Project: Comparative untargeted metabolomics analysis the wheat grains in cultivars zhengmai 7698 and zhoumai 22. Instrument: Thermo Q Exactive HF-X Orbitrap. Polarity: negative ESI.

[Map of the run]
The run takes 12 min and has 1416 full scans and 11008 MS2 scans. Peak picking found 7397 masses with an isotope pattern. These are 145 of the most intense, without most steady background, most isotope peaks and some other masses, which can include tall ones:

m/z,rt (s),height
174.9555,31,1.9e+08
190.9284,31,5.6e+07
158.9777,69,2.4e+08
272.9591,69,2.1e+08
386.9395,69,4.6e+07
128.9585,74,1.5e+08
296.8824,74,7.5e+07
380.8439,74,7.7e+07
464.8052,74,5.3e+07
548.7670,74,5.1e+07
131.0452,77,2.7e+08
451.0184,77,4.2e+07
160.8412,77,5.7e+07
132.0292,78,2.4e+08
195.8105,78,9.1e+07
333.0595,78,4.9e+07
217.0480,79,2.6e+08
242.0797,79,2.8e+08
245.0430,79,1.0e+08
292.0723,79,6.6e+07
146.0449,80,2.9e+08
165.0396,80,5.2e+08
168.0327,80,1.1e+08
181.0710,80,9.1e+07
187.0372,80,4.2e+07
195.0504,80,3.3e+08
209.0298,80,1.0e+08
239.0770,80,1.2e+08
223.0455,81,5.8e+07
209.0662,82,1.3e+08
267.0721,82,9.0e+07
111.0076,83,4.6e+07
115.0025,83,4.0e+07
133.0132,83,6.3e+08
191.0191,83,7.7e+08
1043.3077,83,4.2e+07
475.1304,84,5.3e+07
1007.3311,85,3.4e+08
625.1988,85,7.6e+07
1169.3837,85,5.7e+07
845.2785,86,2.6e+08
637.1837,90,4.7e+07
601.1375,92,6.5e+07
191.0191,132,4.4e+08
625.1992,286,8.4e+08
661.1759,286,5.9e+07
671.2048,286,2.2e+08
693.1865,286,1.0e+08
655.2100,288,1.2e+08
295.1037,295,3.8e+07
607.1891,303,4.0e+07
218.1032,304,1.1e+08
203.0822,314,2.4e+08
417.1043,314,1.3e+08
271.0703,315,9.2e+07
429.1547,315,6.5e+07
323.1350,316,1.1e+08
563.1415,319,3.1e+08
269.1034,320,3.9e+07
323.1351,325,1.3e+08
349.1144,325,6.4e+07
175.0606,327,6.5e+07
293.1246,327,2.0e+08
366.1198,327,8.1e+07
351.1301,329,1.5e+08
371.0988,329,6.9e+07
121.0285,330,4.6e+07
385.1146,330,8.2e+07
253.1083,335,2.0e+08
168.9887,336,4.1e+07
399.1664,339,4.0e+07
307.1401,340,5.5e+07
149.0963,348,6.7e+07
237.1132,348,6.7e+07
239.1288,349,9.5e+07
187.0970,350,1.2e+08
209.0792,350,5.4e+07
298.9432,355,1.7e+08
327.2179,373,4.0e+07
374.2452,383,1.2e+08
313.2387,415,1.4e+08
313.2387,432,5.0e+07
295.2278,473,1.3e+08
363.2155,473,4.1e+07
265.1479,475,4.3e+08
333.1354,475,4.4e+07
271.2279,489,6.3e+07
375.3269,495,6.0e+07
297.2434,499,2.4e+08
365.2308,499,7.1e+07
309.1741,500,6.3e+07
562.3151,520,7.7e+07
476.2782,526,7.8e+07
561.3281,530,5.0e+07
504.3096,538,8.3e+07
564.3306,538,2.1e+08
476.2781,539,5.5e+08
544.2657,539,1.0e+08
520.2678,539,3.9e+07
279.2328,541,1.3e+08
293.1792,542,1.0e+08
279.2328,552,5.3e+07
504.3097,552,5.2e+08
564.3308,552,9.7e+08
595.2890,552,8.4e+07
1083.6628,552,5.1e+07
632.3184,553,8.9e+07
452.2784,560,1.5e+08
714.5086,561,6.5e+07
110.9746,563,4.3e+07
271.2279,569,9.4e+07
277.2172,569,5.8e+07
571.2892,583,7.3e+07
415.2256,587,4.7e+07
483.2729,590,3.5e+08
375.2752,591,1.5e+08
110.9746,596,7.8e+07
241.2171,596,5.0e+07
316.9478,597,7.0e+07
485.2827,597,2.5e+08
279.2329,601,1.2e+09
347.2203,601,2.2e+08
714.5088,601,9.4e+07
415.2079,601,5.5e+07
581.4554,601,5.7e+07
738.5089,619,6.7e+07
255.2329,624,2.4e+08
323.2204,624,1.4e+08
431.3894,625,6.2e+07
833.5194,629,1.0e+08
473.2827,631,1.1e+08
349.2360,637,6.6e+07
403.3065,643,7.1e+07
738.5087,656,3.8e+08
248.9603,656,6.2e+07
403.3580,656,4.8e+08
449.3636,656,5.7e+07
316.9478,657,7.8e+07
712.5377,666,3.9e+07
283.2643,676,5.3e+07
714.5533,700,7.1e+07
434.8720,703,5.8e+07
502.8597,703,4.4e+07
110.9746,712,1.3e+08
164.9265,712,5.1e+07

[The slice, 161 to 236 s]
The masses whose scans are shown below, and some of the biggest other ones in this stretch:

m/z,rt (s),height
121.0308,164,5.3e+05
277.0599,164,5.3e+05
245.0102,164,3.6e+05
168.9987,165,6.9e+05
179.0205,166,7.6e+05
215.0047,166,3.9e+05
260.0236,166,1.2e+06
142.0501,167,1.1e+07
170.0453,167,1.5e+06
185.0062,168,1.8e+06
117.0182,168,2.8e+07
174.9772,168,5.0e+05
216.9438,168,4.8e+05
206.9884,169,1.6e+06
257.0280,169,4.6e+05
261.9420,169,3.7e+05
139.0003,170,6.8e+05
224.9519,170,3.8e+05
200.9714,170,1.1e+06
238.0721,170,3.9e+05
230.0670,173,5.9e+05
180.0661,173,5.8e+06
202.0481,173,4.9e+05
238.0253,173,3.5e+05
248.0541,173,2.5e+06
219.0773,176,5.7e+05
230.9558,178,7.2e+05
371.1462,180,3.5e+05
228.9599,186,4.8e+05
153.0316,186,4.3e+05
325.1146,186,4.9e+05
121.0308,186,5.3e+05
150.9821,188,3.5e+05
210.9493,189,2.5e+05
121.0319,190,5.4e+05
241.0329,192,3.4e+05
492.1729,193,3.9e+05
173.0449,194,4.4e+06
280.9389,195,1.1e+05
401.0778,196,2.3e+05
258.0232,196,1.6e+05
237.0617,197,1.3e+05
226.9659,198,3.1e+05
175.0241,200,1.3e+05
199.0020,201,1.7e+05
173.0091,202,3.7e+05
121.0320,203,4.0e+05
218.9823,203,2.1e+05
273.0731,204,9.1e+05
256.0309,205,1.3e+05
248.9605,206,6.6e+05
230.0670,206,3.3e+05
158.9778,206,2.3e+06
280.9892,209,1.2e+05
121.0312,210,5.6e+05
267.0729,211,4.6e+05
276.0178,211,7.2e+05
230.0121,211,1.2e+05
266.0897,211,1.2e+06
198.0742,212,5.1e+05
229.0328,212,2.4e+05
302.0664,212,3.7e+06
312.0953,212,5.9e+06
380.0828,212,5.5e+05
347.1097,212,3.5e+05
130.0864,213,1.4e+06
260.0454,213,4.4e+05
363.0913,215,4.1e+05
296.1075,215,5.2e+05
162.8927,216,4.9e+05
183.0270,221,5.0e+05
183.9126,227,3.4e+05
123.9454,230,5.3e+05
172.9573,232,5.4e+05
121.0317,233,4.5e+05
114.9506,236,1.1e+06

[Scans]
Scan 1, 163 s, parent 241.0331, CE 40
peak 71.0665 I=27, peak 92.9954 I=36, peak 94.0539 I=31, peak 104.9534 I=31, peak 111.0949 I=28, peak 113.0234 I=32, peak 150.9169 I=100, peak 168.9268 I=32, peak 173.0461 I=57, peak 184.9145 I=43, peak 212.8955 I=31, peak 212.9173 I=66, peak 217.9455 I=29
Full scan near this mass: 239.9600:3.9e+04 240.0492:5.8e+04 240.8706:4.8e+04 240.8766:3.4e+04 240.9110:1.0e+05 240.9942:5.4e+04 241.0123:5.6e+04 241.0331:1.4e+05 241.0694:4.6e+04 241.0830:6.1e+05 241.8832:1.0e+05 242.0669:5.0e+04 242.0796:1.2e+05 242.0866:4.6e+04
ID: Tentative composition C8H10NaO7-. This ion alone may not settle the call. The spectrum may be mixed.

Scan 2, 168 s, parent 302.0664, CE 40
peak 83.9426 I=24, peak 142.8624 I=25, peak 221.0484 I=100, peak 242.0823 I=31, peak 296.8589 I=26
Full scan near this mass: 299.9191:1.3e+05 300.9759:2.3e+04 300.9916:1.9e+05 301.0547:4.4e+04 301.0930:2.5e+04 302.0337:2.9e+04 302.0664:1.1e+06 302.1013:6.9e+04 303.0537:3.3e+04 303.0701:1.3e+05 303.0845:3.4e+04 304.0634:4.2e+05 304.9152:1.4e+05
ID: Tentative composition C10H13ClN5O4-. This ion alone may not settle the call.

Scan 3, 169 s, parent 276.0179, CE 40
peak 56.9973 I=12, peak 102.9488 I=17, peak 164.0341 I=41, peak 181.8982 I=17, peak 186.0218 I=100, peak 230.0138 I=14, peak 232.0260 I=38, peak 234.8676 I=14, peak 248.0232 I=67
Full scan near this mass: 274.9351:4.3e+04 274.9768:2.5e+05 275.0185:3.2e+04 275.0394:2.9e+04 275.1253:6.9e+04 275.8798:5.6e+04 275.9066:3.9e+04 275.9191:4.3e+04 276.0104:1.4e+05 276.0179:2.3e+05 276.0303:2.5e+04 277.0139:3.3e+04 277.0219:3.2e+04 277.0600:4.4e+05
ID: Losses from the precursor: CO2 to 232.0260. The spectrum may be mixed.

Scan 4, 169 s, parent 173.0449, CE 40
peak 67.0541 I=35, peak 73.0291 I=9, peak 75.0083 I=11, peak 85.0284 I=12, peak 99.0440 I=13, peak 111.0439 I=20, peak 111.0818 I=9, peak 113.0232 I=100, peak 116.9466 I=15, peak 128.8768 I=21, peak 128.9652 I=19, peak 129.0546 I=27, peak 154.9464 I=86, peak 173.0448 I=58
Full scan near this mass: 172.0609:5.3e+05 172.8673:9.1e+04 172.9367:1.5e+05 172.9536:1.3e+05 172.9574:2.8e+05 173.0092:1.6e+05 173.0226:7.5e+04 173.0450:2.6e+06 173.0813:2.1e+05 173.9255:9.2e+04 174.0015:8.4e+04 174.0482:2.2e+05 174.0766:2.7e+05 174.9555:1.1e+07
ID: Tentative composition C7H9O5-. Estimated probability 0.83.
Annotated peaks: 173.0448 C7H9O5- (precursor); 129.0546 C6H9O3- (CO2 lost); 113.0232 C5H5O3- (C2H4O2 lost); 111.0439 C6H7O2- (CH2O3 lost); 99.0440 C5H7O2- (C2H2O3 lost); 85.0284 C4H5O2- (C3H4O3 lost); 75.0083 C2H3O3- (C5H6O2 lost); 73.0291 C3H5O2- (C4H4O3 lost); 67.0541 C5H7- (C2H2O5 lost)

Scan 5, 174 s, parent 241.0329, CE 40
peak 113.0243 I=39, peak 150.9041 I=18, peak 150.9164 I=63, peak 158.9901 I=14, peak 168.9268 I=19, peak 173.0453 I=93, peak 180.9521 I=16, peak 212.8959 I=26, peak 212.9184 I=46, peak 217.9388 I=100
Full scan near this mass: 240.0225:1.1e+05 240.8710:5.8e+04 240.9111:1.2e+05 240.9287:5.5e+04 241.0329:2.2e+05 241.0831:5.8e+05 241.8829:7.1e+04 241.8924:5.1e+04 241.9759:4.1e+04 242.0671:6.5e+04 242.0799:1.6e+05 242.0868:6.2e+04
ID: Reads as inorganic or metal-containing ion. Estimated probability 0.80. The spectrum may be mixed.

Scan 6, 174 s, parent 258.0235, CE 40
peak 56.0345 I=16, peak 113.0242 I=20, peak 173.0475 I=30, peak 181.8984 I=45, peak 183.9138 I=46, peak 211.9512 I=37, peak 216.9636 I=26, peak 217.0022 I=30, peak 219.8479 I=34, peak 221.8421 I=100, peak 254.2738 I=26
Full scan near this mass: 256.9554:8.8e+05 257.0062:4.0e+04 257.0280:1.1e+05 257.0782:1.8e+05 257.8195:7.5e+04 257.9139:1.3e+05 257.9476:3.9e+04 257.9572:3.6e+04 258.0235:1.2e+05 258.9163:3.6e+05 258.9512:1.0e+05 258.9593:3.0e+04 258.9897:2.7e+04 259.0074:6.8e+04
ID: Reads as inorganic or metal-containing ion. Estimated probability 0.80. The spectrum may be mixed.

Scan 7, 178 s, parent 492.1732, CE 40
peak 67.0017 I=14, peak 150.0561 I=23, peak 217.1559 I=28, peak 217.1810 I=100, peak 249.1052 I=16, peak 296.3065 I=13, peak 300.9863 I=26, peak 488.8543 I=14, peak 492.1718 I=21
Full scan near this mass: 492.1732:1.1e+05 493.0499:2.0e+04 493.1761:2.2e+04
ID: No confident match or formula.

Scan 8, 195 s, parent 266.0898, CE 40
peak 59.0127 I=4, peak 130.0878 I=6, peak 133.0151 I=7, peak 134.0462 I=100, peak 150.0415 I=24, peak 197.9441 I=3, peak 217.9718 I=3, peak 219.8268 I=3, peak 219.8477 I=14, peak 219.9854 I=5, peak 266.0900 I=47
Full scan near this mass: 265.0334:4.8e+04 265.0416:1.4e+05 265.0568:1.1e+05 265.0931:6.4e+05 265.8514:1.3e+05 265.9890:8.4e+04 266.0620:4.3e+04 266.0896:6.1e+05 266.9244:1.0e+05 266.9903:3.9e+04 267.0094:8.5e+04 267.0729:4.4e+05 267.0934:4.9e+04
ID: This mass peaks at the same time as that of scan 2, and together they fit one molecule, C10H13N5O4, as [M+Cl]- there and [M-H]- here. [M-H]- of C10H13N5O4; probably Adenosine, Nc1ncnc2c1ncn2C1OC(CO)C(O)C1O or a near isomer. Estimated probability 0.70. Class: Purine nucleosides.
Annotated peaks: 266.0900 C10H12N5O4- (precursor); 150.0415 C5H4N5O- (C5H8O3 lost); 134.0462 C5H4N5- (C5H8O4 lost); 59.0127 C2H3O2-
Chance of each structure for C10H13N5O4 [M-H]-: Adenosine, Nc1ncnc2c1ncn2C1OC(CO)C(O)C1O: 0.25; Nc1nncc2c1ncn2C1OC(CO)C(O)C1O: 0.03; something else: 0.72

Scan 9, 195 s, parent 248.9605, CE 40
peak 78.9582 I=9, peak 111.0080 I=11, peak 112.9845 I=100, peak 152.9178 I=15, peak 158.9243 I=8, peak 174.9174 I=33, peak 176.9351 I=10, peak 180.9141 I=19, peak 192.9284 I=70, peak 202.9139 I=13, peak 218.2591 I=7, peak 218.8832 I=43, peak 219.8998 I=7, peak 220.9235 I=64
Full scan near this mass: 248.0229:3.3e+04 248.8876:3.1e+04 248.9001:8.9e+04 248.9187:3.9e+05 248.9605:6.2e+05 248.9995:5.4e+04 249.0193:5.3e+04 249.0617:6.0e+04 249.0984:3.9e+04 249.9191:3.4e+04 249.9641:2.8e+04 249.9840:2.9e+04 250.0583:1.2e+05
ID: Reads as inorganic or metal-containing ion. Estimated probability 0.80. The spectrum may be mixed.

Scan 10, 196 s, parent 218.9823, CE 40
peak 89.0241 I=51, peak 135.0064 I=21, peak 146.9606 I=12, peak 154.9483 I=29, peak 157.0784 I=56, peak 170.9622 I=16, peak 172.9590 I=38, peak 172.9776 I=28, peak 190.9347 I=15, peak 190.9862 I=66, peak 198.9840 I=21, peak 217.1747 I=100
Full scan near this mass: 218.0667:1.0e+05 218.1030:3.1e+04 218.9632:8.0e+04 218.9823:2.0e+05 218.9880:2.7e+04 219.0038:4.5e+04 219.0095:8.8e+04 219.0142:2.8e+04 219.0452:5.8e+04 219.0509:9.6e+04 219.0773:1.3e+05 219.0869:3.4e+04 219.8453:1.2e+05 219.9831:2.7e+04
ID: Losses from the precursor: CO to 190.9862. The spectrum may be mixed.

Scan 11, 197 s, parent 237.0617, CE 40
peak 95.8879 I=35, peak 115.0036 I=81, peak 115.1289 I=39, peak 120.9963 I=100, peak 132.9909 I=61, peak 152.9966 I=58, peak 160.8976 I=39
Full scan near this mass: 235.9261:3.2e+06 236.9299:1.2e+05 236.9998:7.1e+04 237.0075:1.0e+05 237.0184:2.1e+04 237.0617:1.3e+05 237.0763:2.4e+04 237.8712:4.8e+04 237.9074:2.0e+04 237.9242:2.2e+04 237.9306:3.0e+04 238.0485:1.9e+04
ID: Tentative composition C8H13O8-. A better scan would help confirm this. Some main peaks are unassigned, so the spectrum may be mixed. The spectrum may be mixed.

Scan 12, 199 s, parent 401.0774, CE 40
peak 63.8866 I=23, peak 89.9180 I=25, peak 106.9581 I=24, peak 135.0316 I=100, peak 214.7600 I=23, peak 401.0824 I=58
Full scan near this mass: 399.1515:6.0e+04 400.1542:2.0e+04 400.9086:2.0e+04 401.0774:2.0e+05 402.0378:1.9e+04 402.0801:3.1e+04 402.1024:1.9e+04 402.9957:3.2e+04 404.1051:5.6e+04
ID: Reads as inorganic or metal-containing ion. Estimated probability 0.65.

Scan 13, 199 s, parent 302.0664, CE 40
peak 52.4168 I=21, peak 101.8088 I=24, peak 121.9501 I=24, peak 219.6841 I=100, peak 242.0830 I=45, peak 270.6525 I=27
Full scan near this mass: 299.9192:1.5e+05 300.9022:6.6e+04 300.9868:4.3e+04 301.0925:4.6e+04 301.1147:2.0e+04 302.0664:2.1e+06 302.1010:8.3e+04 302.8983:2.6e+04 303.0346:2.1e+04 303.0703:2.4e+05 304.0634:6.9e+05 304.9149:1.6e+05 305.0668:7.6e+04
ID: Elutes with scan 8, and the two masses fit one molecule, C10H13N5O4, as [M-H]- there and [M+Cl]- here. That would make the ion C10H13ClN5O4-.

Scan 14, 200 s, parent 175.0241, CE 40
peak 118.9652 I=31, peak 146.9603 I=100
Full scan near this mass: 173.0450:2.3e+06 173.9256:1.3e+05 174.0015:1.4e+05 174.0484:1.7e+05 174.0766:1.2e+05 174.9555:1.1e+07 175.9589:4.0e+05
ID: Reads as inorganic or metal-containing ion. Estimated probability 0.80. The spectrum may be mixed.

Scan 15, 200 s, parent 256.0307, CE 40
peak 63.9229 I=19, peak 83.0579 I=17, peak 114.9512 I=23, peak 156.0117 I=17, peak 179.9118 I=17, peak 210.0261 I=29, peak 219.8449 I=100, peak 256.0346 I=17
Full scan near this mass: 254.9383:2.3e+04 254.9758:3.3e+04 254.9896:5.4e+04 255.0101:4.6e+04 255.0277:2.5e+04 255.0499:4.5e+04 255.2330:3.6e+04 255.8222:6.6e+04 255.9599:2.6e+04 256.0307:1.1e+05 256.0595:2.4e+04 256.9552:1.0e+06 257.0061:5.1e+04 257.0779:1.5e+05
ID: Reads as inorganic or metal-containing ion. Estimated probability 0.65. The spectrum may be mixed.

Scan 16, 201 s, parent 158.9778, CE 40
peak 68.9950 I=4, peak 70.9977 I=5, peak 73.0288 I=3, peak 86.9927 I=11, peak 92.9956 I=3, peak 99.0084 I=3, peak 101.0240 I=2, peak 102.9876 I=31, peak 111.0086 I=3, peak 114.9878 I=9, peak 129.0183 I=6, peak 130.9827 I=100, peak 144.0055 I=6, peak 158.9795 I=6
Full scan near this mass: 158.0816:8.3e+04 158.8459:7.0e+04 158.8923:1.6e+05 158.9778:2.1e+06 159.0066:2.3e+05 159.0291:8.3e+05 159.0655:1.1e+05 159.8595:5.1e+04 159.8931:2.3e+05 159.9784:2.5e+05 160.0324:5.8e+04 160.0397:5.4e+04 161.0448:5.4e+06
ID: Reads as magnesium adduct ion (MgC3H3O6-). Estimated probability 0.86.

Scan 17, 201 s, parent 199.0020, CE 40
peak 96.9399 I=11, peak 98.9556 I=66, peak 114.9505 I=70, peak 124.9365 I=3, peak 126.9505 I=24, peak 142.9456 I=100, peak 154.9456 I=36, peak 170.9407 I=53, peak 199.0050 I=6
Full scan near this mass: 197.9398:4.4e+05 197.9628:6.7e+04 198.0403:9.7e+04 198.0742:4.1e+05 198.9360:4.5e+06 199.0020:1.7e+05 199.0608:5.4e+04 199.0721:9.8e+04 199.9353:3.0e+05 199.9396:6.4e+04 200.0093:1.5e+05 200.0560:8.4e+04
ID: Reads as inorganic or metal-containing ion. Estimated probability 0.80. The spectrum may be mixed.

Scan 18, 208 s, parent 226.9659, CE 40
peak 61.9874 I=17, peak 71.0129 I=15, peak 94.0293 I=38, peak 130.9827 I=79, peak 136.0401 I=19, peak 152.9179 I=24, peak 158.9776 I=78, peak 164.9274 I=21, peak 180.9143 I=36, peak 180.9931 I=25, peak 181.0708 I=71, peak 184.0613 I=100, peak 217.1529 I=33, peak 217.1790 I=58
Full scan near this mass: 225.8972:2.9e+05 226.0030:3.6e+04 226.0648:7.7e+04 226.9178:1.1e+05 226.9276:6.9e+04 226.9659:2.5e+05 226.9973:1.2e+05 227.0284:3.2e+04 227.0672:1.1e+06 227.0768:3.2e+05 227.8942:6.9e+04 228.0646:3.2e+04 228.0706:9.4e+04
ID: Reads as inorganic or metal-containing ion. A better scan would help confirm this. Estimated probability 0.78. The spectrum may be mixed.

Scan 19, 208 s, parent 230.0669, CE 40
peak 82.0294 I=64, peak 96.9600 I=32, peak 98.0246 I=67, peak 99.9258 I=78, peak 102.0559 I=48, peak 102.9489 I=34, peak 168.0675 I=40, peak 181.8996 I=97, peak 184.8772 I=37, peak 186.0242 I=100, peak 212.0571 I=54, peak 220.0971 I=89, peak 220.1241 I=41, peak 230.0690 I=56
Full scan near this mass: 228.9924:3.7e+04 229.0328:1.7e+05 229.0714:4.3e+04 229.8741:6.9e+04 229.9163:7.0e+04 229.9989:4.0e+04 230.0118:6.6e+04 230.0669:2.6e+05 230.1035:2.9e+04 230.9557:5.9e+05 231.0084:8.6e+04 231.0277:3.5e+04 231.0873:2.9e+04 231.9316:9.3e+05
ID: Losses from the precursor: C5H8O4 to 98.0246. The spectrum may be mixed.

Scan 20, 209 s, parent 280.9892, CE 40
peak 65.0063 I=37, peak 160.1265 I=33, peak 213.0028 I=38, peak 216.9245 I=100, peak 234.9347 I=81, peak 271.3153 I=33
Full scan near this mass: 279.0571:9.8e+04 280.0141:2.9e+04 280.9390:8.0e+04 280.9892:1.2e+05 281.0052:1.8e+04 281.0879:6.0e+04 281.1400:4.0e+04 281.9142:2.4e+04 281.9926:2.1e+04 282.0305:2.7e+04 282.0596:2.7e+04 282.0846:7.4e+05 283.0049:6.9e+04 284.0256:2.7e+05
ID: Reads as inorganic or metal-containing ion. A better scan would help confirm this. Estimated probability 0.78. The spectrum may be mixed.

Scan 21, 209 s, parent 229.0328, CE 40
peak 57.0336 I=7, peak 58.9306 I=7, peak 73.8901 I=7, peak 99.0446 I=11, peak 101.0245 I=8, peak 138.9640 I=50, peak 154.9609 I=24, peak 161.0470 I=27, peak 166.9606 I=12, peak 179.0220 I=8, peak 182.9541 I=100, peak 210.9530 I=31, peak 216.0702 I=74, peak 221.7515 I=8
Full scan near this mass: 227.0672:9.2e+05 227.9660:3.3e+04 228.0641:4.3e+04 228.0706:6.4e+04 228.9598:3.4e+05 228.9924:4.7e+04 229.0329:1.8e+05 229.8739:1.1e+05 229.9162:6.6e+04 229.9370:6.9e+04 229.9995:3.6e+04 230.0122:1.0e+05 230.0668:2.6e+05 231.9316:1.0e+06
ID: Reads as inorganic or metal-containing ion. Estimated probability 0.80. The spectrum may be mixed.

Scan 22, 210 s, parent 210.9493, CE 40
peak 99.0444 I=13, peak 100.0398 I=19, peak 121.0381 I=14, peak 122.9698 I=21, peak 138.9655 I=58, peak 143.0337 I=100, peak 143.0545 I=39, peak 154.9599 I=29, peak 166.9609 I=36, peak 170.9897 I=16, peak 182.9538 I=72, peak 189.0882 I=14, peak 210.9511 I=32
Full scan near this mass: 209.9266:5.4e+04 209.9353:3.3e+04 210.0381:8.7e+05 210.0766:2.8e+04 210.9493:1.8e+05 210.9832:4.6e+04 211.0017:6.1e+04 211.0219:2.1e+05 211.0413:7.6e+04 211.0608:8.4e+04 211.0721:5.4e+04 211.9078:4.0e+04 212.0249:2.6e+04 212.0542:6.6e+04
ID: Reads as inorganic or metal-containing ion. Estimated probability 0.80. The spectrum may be mixed.

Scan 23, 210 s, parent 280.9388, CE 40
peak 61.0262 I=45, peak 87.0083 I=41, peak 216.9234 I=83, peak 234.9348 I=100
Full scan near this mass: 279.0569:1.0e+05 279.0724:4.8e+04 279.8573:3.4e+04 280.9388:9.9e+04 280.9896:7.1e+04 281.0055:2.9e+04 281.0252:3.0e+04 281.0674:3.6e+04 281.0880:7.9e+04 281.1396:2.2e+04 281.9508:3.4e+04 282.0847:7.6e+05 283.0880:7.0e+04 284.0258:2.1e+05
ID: Reads as inorganic or metal-containing ion. Estimated probability 0.80. The spectrum may be mixed.

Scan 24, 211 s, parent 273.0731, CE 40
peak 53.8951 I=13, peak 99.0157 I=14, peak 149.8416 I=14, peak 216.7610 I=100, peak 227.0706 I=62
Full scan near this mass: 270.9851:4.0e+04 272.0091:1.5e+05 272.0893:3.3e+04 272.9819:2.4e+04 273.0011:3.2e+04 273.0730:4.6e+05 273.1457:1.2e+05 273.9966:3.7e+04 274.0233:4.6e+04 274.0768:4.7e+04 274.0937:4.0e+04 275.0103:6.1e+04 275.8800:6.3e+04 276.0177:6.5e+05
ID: Composition C10H13N2O7-; not identified further. A better scan would help confirm this. Some main peaks are unassigned, so the spectrum may be mixed.

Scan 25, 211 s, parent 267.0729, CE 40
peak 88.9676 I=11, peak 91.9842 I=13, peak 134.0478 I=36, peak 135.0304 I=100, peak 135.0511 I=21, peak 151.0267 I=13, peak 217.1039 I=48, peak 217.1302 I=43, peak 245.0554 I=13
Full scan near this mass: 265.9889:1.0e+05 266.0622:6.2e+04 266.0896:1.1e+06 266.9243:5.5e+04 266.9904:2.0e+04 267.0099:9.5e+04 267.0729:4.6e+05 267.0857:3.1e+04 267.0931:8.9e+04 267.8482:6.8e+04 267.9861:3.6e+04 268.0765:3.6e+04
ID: Losses from the precursor: C5H8O4 to 135.0304.

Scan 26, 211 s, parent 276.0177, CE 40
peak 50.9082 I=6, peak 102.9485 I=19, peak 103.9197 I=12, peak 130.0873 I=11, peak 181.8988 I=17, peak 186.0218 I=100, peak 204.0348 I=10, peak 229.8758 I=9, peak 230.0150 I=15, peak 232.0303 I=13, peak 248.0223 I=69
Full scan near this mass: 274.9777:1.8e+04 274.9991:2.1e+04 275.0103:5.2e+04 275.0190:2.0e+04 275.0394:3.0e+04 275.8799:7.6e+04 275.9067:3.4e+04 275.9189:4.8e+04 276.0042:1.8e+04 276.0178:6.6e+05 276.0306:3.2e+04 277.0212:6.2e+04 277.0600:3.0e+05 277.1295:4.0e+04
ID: Formula candidates: C9H10NO7S-, score 0.45.

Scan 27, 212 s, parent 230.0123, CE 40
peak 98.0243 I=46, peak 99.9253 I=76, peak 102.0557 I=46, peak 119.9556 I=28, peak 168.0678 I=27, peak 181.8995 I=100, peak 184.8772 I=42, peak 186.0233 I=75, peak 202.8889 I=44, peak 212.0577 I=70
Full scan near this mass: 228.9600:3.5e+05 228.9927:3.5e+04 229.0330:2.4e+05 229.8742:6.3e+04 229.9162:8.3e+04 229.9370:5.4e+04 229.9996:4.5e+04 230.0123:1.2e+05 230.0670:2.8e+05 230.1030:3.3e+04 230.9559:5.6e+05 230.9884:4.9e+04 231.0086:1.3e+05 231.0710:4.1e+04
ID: Reads as inorganic or metal-containing ion. A better scan would help confirm this. Estimated probability 0.78. The spectrum may be mixed.

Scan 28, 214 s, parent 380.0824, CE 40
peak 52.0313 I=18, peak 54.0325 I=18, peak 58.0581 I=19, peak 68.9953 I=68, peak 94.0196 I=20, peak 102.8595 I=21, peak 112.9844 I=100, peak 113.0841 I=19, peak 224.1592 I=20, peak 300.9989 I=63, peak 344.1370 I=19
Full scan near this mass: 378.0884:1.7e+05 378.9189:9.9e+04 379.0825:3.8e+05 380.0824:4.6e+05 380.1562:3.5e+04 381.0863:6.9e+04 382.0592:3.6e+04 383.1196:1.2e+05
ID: This mass peaks at the same time as that of scan 8, and the two masses fit one molecule, C10H13N5O4, as [M-H]- there and [M+CF3COO]- here. Without that clue: Tentative composition C12H15N5NaO8-. This ion alone may not settle the call. Estimated probability 0.77.
Annotated peaks: 112.9844 C2H2NaO4-; 68.9953 CH2NaO2-; 54.0325 CH5NNa-

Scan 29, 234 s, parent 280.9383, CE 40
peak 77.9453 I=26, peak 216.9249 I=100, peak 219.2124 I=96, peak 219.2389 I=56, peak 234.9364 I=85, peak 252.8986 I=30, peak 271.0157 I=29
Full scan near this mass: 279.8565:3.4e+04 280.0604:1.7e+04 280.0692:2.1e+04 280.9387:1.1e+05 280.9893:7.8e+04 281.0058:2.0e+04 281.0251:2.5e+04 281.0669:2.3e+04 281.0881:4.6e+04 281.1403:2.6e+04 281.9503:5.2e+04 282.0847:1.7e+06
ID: Reads as inorganic or metal-containing ion. A better scan would help confirm this. Estimated probability 0.78. The spectrum may be mixed.

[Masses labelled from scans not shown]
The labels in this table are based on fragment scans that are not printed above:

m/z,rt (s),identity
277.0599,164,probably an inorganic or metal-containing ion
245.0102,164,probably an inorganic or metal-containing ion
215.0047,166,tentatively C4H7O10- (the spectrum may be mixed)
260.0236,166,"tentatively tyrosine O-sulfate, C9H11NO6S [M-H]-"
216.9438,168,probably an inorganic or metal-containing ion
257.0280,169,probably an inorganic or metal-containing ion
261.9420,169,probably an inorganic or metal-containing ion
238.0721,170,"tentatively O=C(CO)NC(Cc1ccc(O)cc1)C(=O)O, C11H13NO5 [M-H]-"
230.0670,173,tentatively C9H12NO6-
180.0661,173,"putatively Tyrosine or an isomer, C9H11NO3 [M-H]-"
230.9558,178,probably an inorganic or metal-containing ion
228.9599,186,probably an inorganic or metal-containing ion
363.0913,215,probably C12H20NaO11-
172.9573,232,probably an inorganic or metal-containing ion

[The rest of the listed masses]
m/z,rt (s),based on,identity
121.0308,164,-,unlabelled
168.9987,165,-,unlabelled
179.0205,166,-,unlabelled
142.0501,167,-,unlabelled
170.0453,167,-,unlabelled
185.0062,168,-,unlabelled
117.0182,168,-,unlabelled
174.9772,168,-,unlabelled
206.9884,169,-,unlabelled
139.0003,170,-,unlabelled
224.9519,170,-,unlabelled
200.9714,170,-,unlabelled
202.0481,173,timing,probably [M+Na-2H]- of the molecule that gives 180.0661 (putatively Tyrosine or an isomer)
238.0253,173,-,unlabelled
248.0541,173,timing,probably [M-H+HCOONa]- of the molecule that gives 180.0661 (putatively Tyrosine or an isomer)
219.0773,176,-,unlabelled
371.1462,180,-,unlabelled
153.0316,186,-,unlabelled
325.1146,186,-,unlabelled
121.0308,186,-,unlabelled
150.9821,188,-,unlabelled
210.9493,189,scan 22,probably an inorganic or metal-containing ion
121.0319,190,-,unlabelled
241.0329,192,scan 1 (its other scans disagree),tentatively C8H10NaO7- (the spectrum may be mixed)
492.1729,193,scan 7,unlabelled
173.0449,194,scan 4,tentatively C7H9O5-
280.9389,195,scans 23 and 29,probably an inorganic or metal-containing ion
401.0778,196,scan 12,probably an inorganic or metal-containing ion
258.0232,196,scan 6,probably an inorganic or metal-containing ion
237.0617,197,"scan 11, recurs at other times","tentatively C8H13O8- (the spectrum may be mixed) (perhaps background, or a peak's tail)"
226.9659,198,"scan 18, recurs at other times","probably an inorganic or metal-containing ion (perhaps background, or a peak's tail)"
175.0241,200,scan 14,probably an inorganic or metal-containing ion
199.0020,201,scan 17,probably an inorganic or metal-containing ion
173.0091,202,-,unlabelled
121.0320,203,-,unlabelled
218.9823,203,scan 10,unlabelled
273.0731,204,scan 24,probably C10H13N2O7- (the spectrum may be mixed)
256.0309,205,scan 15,probably an inorganic or metal-containing ion
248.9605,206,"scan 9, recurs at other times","probably an inorganic or metal-containing ion (perhaps background, or a peak's tail)"
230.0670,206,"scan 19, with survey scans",probably an isotope peak of 227.0672
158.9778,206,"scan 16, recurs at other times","probably a magnesium adduct ion (perhaps background, or a peak's tail)"
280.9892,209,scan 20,probably an inorganic or metal-containing ion
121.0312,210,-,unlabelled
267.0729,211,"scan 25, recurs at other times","unlabelled (perhaps background, or a peak's tail)"
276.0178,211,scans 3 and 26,unlabelled
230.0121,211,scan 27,probably an inorganic or metal-containing ion
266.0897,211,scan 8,"likely Adenosine or an isomer, C10H13N5O4 [M-H]-"
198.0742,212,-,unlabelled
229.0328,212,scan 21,probably an inorganic or metal-containing ion
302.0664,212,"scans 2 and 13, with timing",probably [M+Cl]- of the molecule that gives 266.0897 (likely Adenosine or an isomer)
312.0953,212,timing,probably [M+HCOO]- of the molecule that gives 266.0897 (likely Adenosine or an isomer)
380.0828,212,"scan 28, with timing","tentatively C12H15N5NaO8-, though it may just be [M+CF3COO]- of the molecule that gives 266.0897 (likely Adenosine or an isomer)"
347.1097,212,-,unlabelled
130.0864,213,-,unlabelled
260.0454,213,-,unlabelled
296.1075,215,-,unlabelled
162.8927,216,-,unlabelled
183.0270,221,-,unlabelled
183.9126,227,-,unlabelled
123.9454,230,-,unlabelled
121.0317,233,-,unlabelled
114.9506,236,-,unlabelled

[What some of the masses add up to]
- At 173 s, 3 masses probably come from one molecule, putatively Tyrosine or an isomer (C9H11NO3): 180.0661 [M-H]-, 202.0481 [M+Na-2H]- and 248.0541 [M-H+HCOONa]-.
- At 211 s, 3 masses probably come from one molecule, likely Adenosine or an isomer (C10H13N5O4): 266.0897 [M-H]-, 312.0953 [M+HCOO]- and 302.0664 [M+Cl]-.